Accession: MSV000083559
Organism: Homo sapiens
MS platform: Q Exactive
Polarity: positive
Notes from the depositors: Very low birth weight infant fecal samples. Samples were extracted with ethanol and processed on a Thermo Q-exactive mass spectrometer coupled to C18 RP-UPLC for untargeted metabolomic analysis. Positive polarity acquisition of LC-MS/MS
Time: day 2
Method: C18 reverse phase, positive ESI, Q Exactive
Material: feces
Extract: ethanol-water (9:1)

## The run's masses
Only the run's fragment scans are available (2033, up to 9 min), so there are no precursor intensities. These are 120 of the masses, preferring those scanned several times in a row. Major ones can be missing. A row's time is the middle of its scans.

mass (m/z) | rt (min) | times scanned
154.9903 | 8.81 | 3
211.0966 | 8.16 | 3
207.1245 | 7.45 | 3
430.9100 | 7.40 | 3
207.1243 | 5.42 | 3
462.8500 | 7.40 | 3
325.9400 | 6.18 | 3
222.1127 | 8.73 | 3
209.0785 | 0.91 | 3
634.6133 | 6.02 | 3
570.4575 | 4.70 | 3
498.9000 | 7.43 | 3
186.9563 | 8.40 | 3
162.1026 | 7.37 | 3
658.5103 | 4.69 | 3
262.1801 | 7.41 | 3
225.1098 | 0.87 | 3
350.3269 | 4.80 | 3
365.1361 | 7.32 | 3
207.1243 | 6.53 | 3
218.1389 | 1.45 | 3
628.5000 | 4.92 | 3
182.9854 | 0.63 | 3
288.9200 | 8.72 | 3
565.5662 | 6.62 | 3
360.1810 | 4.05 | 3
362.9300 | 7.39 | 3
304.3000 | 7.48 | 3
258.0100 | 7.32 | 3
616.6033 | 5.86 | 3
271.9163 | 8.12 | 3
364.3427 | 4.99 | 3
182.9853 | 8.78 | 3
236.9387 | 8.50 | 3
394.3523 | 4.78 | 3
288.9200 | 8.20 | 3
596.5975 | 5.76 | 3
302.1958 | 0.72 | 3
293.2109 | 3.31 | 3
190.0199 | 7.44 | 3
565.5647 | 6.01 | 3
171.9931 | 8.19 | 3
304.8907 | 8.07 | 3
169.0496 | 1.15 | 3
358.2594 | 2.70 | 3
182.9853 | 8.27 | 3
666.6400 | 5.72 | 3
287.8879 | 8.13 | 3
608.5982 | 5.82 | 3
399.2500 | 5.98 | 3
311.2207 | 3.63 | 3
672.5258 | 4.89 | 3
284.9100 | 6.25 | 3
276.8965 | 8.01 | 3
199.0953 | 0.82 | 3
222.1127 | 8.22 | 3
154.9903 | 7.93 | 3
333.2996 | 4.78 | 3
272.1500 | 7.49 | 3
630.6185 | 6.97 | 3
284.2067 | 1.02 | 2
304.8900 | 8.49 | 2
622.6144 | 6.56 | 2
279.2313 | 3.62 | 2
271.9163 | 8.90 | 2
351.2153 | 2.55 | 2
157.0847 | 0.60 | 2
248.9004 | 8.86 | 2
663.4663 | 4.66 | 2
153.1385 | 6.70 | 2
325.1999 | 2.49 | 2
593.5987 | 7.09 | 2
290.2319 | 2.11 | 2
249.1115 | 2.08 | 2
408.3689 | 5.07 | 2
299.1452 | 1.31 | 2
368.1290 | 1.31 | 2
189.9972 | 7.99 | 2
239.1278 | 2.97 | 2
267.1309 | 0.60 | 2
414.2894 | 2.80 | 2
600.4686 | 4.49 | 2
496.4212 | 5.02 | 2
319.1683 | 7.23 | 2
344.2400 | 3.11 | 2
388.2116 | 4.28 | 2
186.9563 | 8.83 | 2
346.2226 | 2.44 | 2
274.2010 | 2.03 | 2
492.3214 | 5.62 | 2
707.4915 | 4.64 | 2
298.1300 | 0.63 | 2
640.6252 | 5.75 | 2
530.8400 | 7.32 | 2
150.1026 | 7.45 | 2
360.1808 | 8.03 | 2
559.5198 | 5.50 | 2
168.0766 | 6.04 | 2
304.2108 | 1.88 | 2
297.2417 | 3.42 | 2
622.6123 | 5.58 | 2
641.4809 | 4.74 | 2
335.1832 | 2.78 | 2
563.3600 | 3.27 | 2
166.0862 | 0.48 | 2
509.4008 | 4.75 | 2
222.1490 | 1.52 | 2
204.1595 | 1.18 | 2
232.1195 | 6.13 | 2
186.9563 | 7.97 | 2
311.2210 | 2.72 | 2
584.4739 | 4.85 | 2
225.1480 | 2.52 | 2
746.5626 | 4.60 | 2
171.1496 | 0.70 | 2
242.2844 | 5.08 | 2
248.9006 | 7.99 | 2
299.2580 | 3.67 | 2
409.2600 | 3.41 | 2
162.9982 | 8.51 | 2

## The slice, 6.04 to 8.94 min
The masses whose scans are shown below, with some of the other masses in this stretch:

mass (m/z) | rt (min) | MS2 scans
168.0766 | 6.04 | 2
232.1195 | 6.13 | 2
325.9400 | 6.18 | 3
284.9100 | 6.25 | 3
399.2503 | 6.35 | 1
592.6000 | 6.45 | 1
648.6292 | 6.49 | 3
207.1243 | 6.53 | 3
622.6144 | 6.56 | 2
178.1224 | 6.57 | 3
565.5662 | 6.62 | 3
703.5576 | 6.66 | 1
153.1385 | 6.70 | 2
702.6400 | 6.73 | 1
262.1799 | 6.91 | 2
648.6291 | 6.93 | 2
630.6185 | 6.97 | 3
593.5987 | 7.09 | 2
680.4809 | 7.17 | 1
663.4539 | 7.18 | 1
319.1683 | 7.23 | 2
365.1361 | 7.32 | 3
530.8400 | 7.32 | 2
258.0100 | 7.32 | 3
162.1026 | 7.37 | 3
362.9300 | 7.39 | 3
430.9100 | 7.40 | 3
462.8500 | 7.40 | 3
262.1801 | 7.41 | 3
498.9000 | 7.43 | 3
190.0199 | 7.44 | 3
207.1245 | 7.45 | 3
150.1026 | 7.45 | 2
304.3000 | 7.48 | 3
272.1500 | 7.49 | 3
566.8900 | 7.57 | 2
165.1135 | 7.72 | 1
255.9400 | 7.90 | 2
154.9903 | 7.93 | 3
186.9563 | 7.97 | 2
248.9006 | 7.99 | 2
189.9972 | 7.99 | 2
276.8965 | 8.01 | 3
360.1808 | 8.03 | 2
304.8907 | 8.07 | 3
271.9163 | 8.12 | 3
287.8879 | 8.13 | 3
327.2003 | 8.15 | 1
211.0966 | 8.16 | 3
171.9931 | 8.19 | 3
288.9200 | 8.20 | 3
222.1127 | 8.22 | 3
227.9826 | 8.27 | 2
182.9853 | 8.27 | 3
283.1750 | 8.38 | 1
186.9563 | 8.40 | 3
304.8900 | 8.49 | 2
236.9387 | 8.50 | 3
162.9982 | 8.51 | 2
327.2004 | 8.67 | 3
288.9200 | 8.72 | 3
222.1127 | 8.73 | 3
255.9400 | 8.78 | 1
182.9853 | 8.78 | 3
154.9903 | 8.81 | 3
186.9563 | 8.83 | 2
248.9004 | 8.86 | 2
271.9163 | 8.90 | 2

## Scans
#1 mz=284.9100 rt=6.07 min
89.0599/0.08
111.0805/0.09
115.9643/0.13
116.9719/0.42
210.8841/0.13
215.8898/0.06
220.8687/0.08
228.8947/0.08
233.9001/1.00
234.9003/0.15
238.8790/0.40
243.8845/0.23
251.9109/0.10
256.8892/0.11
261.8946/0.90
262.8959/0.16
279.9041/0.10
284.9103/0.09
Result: Likely inorganic or metal-containing ion. Estimated probability 0.80.

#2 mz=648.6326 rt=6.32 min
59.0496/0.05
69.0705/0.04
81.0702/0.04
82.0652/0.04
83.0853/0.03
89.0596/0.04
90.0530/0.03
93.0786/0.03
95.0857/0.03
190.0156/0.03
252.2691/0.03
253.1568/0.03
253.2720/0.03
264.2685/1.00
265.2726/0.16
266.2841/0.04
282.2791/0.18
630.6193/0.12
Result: Lipid: Cer 18:1;O2/24:1 (C42H81NO3, [M+H]+).
Peak formulas, by exact mass: 630.6193: C42H80NO2+ (loss of H2O); 282.2791: C18H36NO+; 266.2841: C18H36N+; 264.2685: C18H34N+; 69.0705: C5H9+; 59.0496: C3H7O+

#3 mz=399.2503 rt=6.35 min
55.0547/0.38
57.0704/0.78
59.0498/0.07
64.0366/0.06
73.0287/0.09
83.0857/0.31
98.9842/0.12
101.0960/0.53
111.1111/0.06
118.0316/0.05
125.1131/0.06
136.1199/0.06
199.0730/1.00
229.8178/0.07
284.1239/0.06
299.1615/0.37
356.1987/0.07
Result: C18H39O7P, seen as [M+H]+; assigned to Tri(butoxyethyl)phosphate, CCCCOCCOP(=O)(OCCOCCCC)OCCOCCCC. Estimated probability 0.95.
Peak formulas, by exact mass: 299.1615: C12H28O6P+; 199.0730: C6H16O5P+; 101.0960: C6H13O+; 98.9842: H4O4P+; 83.0857: C6H11+; 73.0287: C3H5O2+; 59.0498: C3H7O+; 57.0704: C4H9+; 55.0547: C4H7+
Candidates for C18H39O7P [M+H]+, with the chance of each: 95% Tri(butoxyethyl)phosphate, CCCCOCCOP(=O)(OCCOCCCC)OCCOCCCC; 5% not listed

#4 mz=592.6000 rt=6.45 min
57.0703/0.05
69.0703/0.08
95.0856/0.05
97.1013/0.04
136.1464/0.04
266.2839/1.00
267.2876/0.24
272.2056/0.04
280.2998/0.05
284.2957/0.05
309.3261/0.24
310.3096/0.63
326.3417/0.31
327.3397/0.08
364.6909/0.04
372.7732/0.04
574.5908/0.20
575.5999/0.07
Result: Likely the lipid Cer 39:0;O2 (C39H79NO3, [M+H-H2O]+). Estimated probability 0.77.
Peak formulas, by exact mass: 574.5908: C39H76NO+ (loss of H2O); 326.3417: C21H44NO+; 310.3096: C20H40NO+; 284.2957: C18H38NO+; 280.2998: C19H38N+; 266.2839: C18H36N+; 95.0856: C7H11+; 69.0703: C5H9+; 57.0703: C4H9+

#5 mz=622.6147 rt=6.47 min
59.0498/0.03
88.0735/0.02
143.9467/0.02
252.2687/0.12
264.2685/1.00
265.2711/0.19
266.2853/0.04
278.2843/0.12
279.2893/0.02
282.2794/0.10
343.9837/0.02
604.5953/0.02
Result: The fragments point to ceramide: Cer 18:1;O2/22:0, C40H79NO3, [M+H]+.
Peak formulas, by exact mass: 282.2794: C18H36NO+; 278.2843: C19H36N+; 264.2685: C18H34N+; 252.2687: C17H34N+

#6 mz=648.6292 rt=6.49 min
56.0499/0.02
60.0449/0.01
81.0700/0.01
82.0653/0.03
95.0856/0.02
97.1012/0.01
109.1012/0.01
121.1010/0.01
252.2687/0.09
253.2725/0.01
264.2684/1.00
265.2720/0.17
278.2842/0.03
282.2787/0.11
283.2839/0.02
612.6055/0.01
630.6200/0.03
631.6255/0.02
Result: Level 3: Cer 18:1;O2/24:1 | C42H81NO3 | [M+H]+. Double-bond positions are not determined.
Peak formulas, by exact mass: 282.2787: C18H36NO+; 264.2684: C18H34N+; 252.2687: C17H34N+

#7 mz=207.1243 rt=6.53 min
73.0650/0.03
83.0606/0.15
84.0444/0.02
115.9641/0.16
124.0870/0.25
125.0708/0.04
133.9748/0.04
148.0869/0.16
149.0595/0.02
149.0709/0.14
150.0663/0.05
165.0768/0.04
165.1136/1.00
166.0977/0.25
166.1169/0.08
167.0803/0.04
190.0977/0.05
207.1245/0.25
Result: Ion C10H15N4O+, likely [M+H]+ of C10H14N4O; structure open. Estimated probability 0.78.
Peak formulas, by exact mass: 207.1245: precursor; 190.0977: C10H12N3O+ (loss of NH3); 166.0977: C8H12N3O+ (loss of C2H3N); 165.1136: C8H13N4+ (loss of C2H2O); 150.0663: C7H8N3O+ (loss of C3H7N); 149.0709: C8H9N2O+ (loss of C2H6N2); 148.0869: C8H10N3+ (loss of C2H5NO); 124.0870: C6H10N3+ (loss of C4H5NO); 83.0606: C4H7N2+

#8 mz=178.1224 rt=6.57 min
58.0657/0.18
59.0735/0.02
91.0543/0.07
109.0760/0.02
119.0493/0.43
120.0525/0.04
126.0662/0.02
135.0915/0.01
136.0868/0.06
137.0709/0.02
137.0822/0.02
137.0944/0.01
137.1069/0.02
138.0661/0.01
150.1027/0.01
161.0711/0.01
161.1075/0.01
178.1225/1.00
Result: Ion formula C11H16NO+; adduct and structure open. Estimated probability 1.00.
Peak formulas, by exact mass: 178.1225: precursor; 119.0493: C8H7O+ (loss of C3H9N); 91.0543: C7H7+ (loss of C4H9NO); 58.0657: C3H8N+
Candidates for C11H16NO [M]+, with the chance of each: 8% (2-formylphenyl)methyl-trimethylazanium, C[N+](C)(C)Cc1ccccc1C=O; 5% (3-formylphenyl)methyl-trimethylazanium, C[N+](C)(C)Cc1cccc(C=O)c1; 87% not listed

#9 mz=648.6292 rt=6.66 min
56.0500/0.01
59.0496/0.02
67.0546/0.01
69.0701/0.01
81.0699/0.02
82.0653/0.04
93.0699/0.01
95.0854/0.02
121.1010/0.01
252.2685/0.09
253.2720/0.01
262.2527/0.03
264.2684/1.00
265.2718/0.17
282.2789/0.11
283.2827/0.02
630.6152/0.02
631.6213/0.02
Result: The fragments point to ceramide: Cer 18:1;O2/24:1, C42H81NO3, [M+H]+. Double-bond positions are not determined.
Peak formulas, by exact mass: 282.2789: C18H36NO+; 264.2684: C18H34N+; 252.2685: C17H34N+

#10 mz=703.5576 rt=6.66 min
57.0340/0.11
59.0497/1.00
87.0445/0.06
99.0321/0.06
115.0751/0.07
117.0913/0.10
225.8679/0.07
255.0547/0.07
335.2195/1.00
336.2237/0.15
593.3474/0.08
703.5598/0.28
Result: Fragments with one fitting formula: 117.0913 C6H13O2+, 87.0445 C4H7O2+, 59.0497 C3H7O+, 57.0340 C3H5O+.

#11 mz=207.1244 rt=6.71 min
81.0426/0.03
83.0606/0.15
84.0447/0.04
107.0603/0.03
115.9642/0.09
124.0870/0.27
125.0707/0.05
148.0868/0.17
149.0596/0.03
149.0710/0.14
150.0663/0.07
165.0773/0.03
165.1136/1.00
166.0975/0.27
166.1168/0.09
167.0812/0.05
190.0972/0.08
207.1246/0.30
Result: Ion formula C10H15N4O+; adduct and structure open. Estimated probability 0.95.
Peak formulas, by exact mass: 207.1246: precursor; 190.0972: C10H12N3O+ (loss of NH3); 166.0975: C8H12N3O+ (loss of C2H3N); 165.1136: C8H13N4+ (loss of C2H2O); 150.0663: C7H8N3O+ (loss of C3H7N); 149.0710: C8H9N2O+ (loss of C2H6N2); 148.0868: C8H10N3+ (loss of C2H5NO); 125.0707: C6H9N2O+ (loss of C4H6N2); 124.0870: C6H10N3+ (loss of C4H5NO); 83.0606: C4H7N2+

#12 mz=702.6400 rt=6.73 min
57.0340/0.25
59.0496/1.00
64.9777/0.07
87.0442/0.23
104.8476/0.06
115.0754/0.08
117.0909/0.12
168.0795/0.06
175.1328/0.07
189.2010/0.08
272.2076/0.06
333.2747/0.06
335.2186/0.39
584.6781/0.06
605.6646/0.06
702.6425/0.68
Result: Fragments with one fitting formula: 87.0442 C4H7O2+, 59.0496 C3H7O+, 57.0340 C3H5O+.

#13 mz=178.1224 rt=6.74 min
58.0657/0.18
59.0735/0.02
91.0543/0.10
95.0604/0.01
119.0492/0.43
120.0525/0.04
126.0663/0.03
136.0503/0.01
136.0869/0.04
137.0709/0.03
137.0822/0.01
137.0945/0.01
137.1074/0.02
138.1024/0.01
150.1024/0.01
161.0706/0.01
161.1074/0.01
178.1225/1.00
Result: Ion formula C11H16NO+; adduct and structure open. Estimated probability 1.00.
Peak formulas, by exact mass: 178.1225: precursor; 119.0492: C8H7O+ (loss of C3H9N); 91.0543: C7H7+ (loss of C4H9NO); 58.0657: C3H8N+
Candidates for C11H16NO [M]+, with the chance of each: 8% (2-formylphenyl)methyl-trimethylazanium, C[N+](C)(C)Cc1ccccc1C=O; 5% (3-formylphenyl)methyl-trimethylazanium, C[N+](C)(C)Cc1cccc(C=O)c1; 87% not listed

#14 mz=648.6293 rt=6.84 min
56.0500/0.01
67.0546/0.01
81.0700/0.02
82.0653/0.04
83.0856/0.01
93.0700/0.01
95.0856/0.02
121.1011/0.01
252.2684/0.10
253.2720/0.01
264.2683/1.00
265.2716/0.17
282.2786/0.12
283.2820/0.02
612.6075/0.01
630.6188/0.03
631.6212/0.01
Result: ceramide; Cer 18:1;O2/24:1; C42H81NO3; [M+H]+.
Peak formulas, by exact mass: 282.2786: C18H36NO+; 264.2683: C18H34N+; 252.2684: C17H34N+

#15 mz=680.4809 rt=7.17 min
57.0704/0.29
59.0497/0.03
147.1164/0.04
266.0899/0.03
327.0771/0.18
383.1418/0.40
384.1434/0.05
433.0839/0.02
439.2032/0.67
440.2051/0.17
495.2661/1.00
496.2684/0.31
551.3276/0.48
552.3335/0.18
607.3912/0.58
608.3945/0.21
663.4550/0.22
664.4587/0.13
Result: Likely Tris(2,4-di-tert-butylphenyl)phosphate, CC(C)(C)c1ccc(OP(=O)(Oc2ccc(C(C)(C)C)cc2C(C)(C)C)Oc2ccc(C(C)(C)C)cc2C(C)(C)C)c(C(C)(C)C)c1 (C42H63O4P, [M+NH4]+). Estimated probability 0.86. Likely class: Organic phosphoric acids and derivatives.
Peak formulas, by exact mass: 664.4587: C42H65O4P+•; 663.4550: C42H64O4P+ (loss of NH3); 607.3912: C38H56O4P+ (loss of C4H11N); 551.3276: C34H48O4P+; 495.2661: C30H40O4P+; 439.2032: C26H32O4P+; 383.1418: C22H24O4P+; 327.0771: C18H16O4P+; 147.1164: C11H15+; 57.0704: C4H9+
Candidates for C42H63O4P [M+NH4]+, with the chance of each: 86% Tris(2,4-di-tert-butylphenyl)phosphate, CC(C)(C)c1ccc(OP(=O)(Oc2ccc(C(C)(C)C)cc2C(C)(C)C)Oc2ccc(C(C)(C)C)cc2C(C)(C)C)c(C(C)(C)C)c1; 14% not listed

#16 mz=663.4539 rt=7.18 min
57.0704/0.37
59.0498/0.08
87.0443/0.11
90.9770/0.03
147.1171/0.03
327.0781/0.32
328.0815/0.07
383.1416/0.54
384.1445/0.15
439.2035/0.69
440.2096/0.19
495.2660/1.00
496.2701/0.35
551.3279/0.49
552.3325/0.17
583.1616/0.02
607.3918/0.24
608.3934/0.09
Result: Comes out with scan 15, and together they fit one molecule, C42H63O4P, as [M+NH4]+ there and [M+H]+ here. [M+H]+ of C42H63O4P. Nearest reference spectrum Tris(2,4-di-tert-butylphenyl)phosphate, CC(C)(C)c1ccc(OP(=O)(Oc2ccc(C(C)(C)C)cc2C(C)(C)C)Oc2ccc(C(C)(C)C)cc2C(C)(C)C)c(C(C)(C)C)c1; the fit is partial, so an isomer is as likely.
Peak formulas, by exact mass: 607.3918: C38H56O4P+ (loss of C4H8); 551.3279: C34H48O4P+; 495.2660: C30H40O4P+; 439.2035: C26H32O4P+; 383.1416: C22H24O4P+; 327.0781: C18H16O4P+

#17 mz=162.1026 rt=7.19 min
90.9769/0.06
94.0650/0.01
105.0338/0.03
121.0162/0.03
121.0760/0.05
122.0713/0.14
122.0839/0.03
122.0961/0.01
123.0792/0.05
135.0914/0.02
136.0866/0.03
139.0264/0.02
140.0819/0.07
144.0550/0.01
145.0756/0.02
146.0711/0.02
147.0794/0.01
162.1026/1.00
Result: Ion formula C9H12N3+; adduct and structure open. Estimated probability 0.96.
Peak formulas, by exact mass: 162.1026: precursor; 146.0711: C8H8N3+ (loss of CH4); 145.0756: C9H9N2+ (loss of NH3); 136.0866: C7H10N3+ (loss of C2H2); 135.0914: C8H11N2+ (loss of HCN); 123.0792: C6H9N3+•; 122.0961: C8H12N+ (loss of CN2); 122.0839: C7H10N2+•; 122.0713: C6H8N3+ (loss of C3H4); 121.0760: C7H9N2+ (loss of C2H3N); 94.0650: C6H8N+ (loss of C3H4N2)

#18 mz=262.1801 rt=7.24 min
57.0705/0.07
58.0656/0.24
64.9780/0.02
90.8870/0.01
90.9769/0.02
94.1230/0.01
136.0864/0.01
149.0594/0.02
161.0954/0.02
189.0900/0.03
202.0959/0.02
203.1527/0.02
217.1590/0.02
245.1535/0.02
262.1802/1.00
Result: Ion formula C16H24NO2+; adduct and structure open. Estimated probability 1.00.
Peak formulas, by exact mass: 262.1802: precursor; 245.1535: C16H21O2+ (loss of NH3); 217.1590: C15H21O+ (loss of CH3NO); 189.0900: C12H13O2+ (loss of C4H11N); 161.0954: C11H13O+; 149.0594: C9H9O2+; 58.0656: C3H8N+; 57.0705: C4H9+

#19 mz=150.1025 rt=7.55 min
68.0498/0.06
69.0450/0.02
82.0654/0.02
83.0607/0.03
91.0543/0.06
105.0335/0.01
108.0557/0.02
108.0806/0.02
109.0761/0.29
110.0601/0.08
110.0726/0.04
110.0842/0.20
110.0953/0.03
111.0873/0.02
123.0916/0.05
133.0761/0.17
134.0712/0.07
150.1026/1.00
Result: Ion formula C8H12N3+; adduct and structure open. Estimated probability 1.00.
Peak formulas, by exact mass: 150.1026: precursor; 134.0712: C7H8N3+ (loss of CH4); 133.0761: C8H9N2+ (loss of NH3); 123.0916: C7H11N2+ (loss of HCN); 109.0761: C6H9N2+ (loss of C2H3N); 108.0806: C7H10N+ (loss of CH2N2); 108.0557: C5H6N3+ (loss of C3H6); 91.0543: C7H7+ (loss of CH5N3); 83.0607: C4H7N2+ (loss of C4H5N); 82.0654: C5H8N+ (loss of C3H4N2); 69.0450: C3H5N2+ (loss of C5H7N); 68.0498: C4H6N+ (loss of C4H6N2)

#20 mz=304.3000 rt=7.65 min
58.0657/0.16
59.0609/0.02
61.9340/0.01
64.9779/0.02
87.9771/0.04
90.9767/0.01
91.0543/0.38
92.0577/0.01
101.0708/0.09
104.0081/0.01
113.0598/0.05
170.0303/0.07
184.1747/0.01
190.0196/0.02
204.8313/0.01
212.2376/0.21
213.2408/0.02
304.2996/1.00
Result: [M]+ of C21H38N: Benzododecinium, CCCCCCCCCCCC[N+](C)(C)Cc1ccccc1, or an isomer much like it. Estimated probability 0.95. Likely class: Benzene and substituted derivatives.
Peak formulas, by exact mass: 304.2996: precursor; 212.2376: C14H30N+ (loss of C7H8); 91.0543: C7H7+; 58.0657: C3H8N+

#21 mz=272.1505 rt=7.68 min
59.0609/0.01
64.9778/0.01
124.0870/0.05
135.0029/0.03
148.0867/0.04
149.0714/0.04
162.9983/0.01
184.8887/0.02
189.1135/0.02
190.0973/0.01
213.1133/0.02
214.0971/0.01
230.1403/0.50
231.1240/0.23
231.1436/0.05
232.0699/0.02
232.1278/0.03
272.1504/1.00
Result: Ion formula C14H18N5O+; adduct and structure open. Another ion of the same compound would help confirm this. Estimated probability 0.97.
Peak formulas, by exact mass: 272.1504: precursor; 231.1240: C12H15N4O+ (loss of C2H3N); 230.1403: C12H16N5+ (loss of C2H2O); 149.0714: C8H9N2O+; 148.0867: C8H10N3+; 124.0870: C6H10N3+

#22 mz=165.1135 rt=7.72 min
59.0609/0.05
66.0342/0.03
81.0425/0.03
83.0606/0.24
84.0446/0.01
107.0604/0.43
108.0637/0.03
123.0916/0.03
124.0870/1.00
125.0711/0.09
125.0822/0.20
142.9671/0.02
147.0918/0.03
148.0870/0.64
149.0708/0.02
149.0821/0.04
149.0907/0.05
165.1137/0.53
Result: Ion formula C8H13N4+; adduct and structure open. Estimated probability 1.00.
Peak formulas, by exact mass: 165.1137: precursor; 148.0870: C8H10N3+ (loss of NH3); 125.0822: C5H9N4+ (loss of C3H4); 124.0870: C6H10N3+ (loss of C2H3N); 107.0604: C6H7N2+ (loss of C2H6N2); 83.0606: C4H7N2+ (loss of C4H6N2); 59.0609: C2H7N2+

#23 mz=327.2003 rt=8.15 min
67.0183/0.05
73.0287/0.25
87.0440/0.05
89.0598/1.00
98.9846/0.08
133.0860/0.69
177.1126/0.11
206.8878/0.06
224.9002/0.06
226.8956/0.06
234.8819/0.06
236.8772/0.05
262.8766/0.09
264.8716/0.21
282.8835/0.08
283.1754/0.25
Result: [M+H]+ of C14H30O8: heptaethylene glycol, OCCOCCOCCOCCOCCOCCOCCO, or an isomer much like it. Estimated probability 0.94. Likely class: Organooxygen compounds.
Peak formulas, by exact mass: 283.1754: C12H27O7+ (loss of C2H4O); 177.1126: C8H17O4+; 133.0860: C6H13O3+; 89.0598: C4H9O2+; 87.0440: C4H7O2+; 73.0287: C3H5O2+; 67.0183: C4H3O+
Candidates for C14H30O8 [M+H]+, with the chance of each: 48% heptaethylene glycol, OCCOCCOCCOCCOCCOCCOCCO; 52% not listed

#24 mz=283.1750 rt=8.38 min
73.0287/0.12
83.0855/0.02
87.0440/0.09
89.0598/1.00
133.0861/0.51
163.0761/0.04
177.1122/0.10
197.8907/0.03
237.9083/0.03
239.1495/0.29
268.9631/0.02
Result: Level 2: Hexaethylene glycol | C12H26O7 | [M+H]+ | OCCOCCOCCOCCOCCOCCO.
Peak formulas, by exact mass: 239.1495: C10H23O6+ (loss of C2H4O); 177.1122: C8H17O4+; 133.0861: C6H13O3+; 89.0598: C4H9O2+; 87.0440: C4H7O2+

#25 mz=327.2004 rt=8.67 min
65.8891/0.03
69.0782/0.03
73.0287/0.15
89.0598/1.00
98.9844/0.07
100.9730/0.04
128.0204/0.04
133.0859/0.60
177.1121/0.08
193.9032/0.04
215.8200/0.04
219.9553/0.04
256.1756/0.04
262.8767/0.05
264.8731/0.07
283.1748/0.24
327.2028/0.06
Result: [M+H]+ of C14H30O8: heptaethylene glycol, OCCOCCOCCOCCOCCOCCOCCO, or an isomer much like it. Estimated probability 0.95. Likely class: Organooxygen compounds.
Peak formulas, by exact mass: 327.2028: precursor; 283.1748: C12H27O7+ (loss of C2H4O); 177.1121: C8H17O4+; 133.0859: C6H13O3+; 89.0598: C4H9O2+; 73.0287: C3H5O2+
Candidates for C14H30O8 [M+H]+, with the chance of each: 49% heptaethylene glycol, OCCOCCOCCOCCOCCOCCOCCO; 51% not listed

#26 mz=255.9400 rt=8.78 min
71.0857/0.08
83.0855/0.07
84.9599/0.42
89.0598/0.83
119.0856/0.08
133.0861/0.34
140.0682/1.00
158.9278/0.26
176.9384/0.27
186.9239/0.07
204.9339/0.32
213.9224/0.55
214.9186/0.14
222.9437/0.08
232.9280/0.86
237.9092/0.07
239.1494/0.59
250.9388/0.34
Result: Unknown.

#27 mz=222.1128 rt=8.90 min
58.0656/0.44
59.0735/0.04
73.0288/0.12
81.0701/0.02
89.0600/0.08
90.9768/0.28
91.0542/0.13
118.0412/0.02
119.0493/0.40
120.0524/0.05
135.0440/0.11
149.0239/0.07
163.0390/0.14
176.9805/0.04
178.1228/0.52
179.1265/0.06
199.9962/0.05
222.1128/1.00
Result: Ion formula C12H16NO3+; adduct and structure open. Estimated probability 1.00.
Peak formulas, by exact mass: 222.1128: precursor; 178.1228: C11H16NO+ (loss of CO2); 163.0390: C9H7O3+ (loss of C3H9N); 149.0239: C8H5O3+ (loss of C4H11N); 135.0440: C8H7O2+ (loss of C4H9NO); 119.0493: C8H7O+; 91.0542: C7H7+; 73.0288: C3H5O2+; 58.0656: C3H8N+
Candidates for C12H16NO3 [M]+, with the chance of each: 9% C[N+](C)(C)CC(=O)c1ccc(C(=O)O)cc1 (in silico); 7% C[N+](C)(C)C(C(=O)O)C(=O)c1ccccc1 (in silico); 84% not listed

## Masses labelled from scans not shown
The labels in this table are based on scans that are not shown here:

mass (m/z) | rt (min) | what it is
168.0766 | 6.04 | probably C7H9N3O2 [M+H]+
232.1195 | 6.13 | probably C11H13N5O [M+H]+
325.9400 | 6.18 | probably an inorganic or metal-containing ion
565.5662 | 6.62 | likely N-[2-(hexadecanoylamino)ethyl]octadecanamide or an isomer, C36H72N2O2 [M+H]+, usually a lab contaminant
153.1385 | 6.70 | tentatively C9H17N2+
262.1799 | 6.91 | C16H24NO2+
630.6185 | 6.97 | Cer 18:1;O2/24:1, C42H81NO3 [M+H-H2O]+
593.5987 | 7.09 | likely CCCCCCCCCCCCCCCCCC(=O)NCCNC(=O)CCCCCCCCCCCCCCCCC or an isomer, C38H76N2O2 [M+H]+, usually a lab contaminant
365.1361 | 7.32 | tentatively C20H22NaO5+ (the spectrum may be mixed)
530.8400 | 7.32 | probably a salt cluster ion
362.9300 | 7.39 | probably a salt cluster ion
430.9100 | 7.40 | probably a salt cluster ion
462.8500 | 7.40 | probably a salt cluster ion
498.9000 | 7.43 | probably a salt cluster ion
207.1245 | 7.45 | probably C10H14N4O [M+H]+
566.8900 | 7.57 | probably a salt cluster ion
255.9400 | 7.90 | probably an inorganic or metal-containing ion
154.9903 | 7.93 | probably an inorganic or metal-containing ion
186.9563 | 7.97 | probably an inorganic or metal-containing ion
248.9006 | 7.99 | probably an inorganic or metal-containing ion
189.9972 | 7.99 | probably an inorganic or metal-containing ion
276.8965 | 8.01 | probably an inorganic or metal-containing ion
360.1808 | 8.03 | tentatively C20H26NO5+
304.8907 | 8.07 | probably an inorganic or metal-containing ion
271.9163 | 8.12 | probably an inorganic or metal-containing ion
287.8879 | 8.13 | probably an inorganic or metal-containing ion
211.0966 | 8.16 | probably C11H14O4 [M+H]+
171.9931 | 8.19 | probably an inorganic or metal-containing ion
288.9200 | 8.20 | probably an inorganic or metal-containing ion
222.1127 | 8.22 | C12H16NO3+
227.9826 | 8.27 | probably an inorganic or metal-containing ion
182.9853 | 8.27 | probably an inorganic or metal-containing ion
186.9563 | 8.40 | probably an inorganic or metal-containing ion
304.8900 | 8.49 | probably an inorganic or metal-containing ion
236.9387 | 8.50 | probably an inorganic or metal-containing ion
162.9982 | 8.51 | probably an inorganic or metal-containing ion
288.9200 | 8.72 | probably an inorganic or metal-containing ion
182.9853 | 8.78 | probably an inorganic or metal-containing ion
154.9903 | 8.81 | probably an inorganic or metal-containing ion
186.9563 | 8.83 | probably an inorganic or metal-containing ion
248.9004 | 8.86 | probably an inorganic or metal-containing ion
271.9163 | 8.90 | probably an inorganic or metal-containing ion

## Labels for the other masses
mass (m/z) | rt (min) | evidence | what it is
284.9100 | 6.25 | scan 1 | probably an inorganic or metal-containing ion
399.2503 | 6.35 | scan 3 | Tri(butoxyethyl)phosphate, C18H39O7P [M+H]+, usually a lab contaminant
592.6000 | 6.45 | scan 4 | likely Cer 39:0;O2, C39H79NO3 [M+H-H2O]+
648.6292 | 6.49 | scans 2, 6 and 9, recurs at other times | Cer 18:1;O2/24:1, C42H81NO3 [M+H]+ (perhaps background, or a peak's tail)
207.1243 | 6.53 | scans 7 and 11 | probably C10H14N4O [M+H]+
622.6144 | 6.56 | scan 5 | Cer 18:1;O2/22:0, C40H79NO3 [M+H]+
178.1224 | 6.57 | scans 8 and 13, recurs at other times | C11H16NO+ (perhaps background, or a peak's tail)
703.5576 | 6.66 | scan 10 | unknown
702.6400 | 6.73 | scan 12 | unknown
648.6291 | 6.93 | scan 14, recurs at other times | Cer 18:1;O2/24:1, C42H81NO3 [M+H]+ (perhaps background, or a peak's tail)
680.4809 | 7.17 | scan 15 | likely Tris(2,4-di-tert-butylphenyl)phosphate, C42H63O4P [M+NH4]+, usually a lab contaminant
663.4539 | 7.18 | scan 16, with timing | probably [M+H]+ of the molecule that gives 680.4809 (likely Tris(2,4-di-tert-butylphenyl)phosphate), usually a lab contaminant
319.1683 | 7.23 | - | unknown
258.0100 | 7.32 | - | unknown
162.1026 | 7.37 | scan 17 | C9H12N3+
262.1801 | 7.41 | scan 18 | C16H24NO2+
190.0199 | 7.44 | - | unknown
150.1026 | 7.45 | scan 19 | C8H12N3+
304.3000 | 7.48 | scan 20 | Benzododecinium or an isomer, C21H38N [M]+, usually a lab contaminant
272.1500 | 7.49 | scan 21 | probably C14H18N5O+
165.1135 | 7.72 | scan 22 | C8H13N4+
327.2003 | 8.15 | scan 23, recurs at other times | heptaethylene glycol or an isomer, C14H30O8 [M+H]+, usually a lab contaminant (perhaps background, or a peak's tail)
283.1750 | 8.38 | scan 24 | putatively Hexaethylene glycol, C12H26O7 [M+H]+, usually a lab contaminant
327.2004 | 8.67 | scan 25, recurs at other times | heptaethylene glycol or an isomer, C14H30O8 [M+H]+, usually a lab contaminant (perhaps background, or a peak's tail)
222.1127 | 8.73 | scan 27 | C12H16NO3+
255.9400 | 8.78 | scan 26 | unknown

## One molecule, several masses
- At 7.17 min, 2 masses probably come from one molecule, likely Tris(2,4-di-tert-butylphenyl)phosphate (C42H63O4P), usually a lab contaminant: 680.4809 [M+NH4]+ and 663.4539 [M+H]+.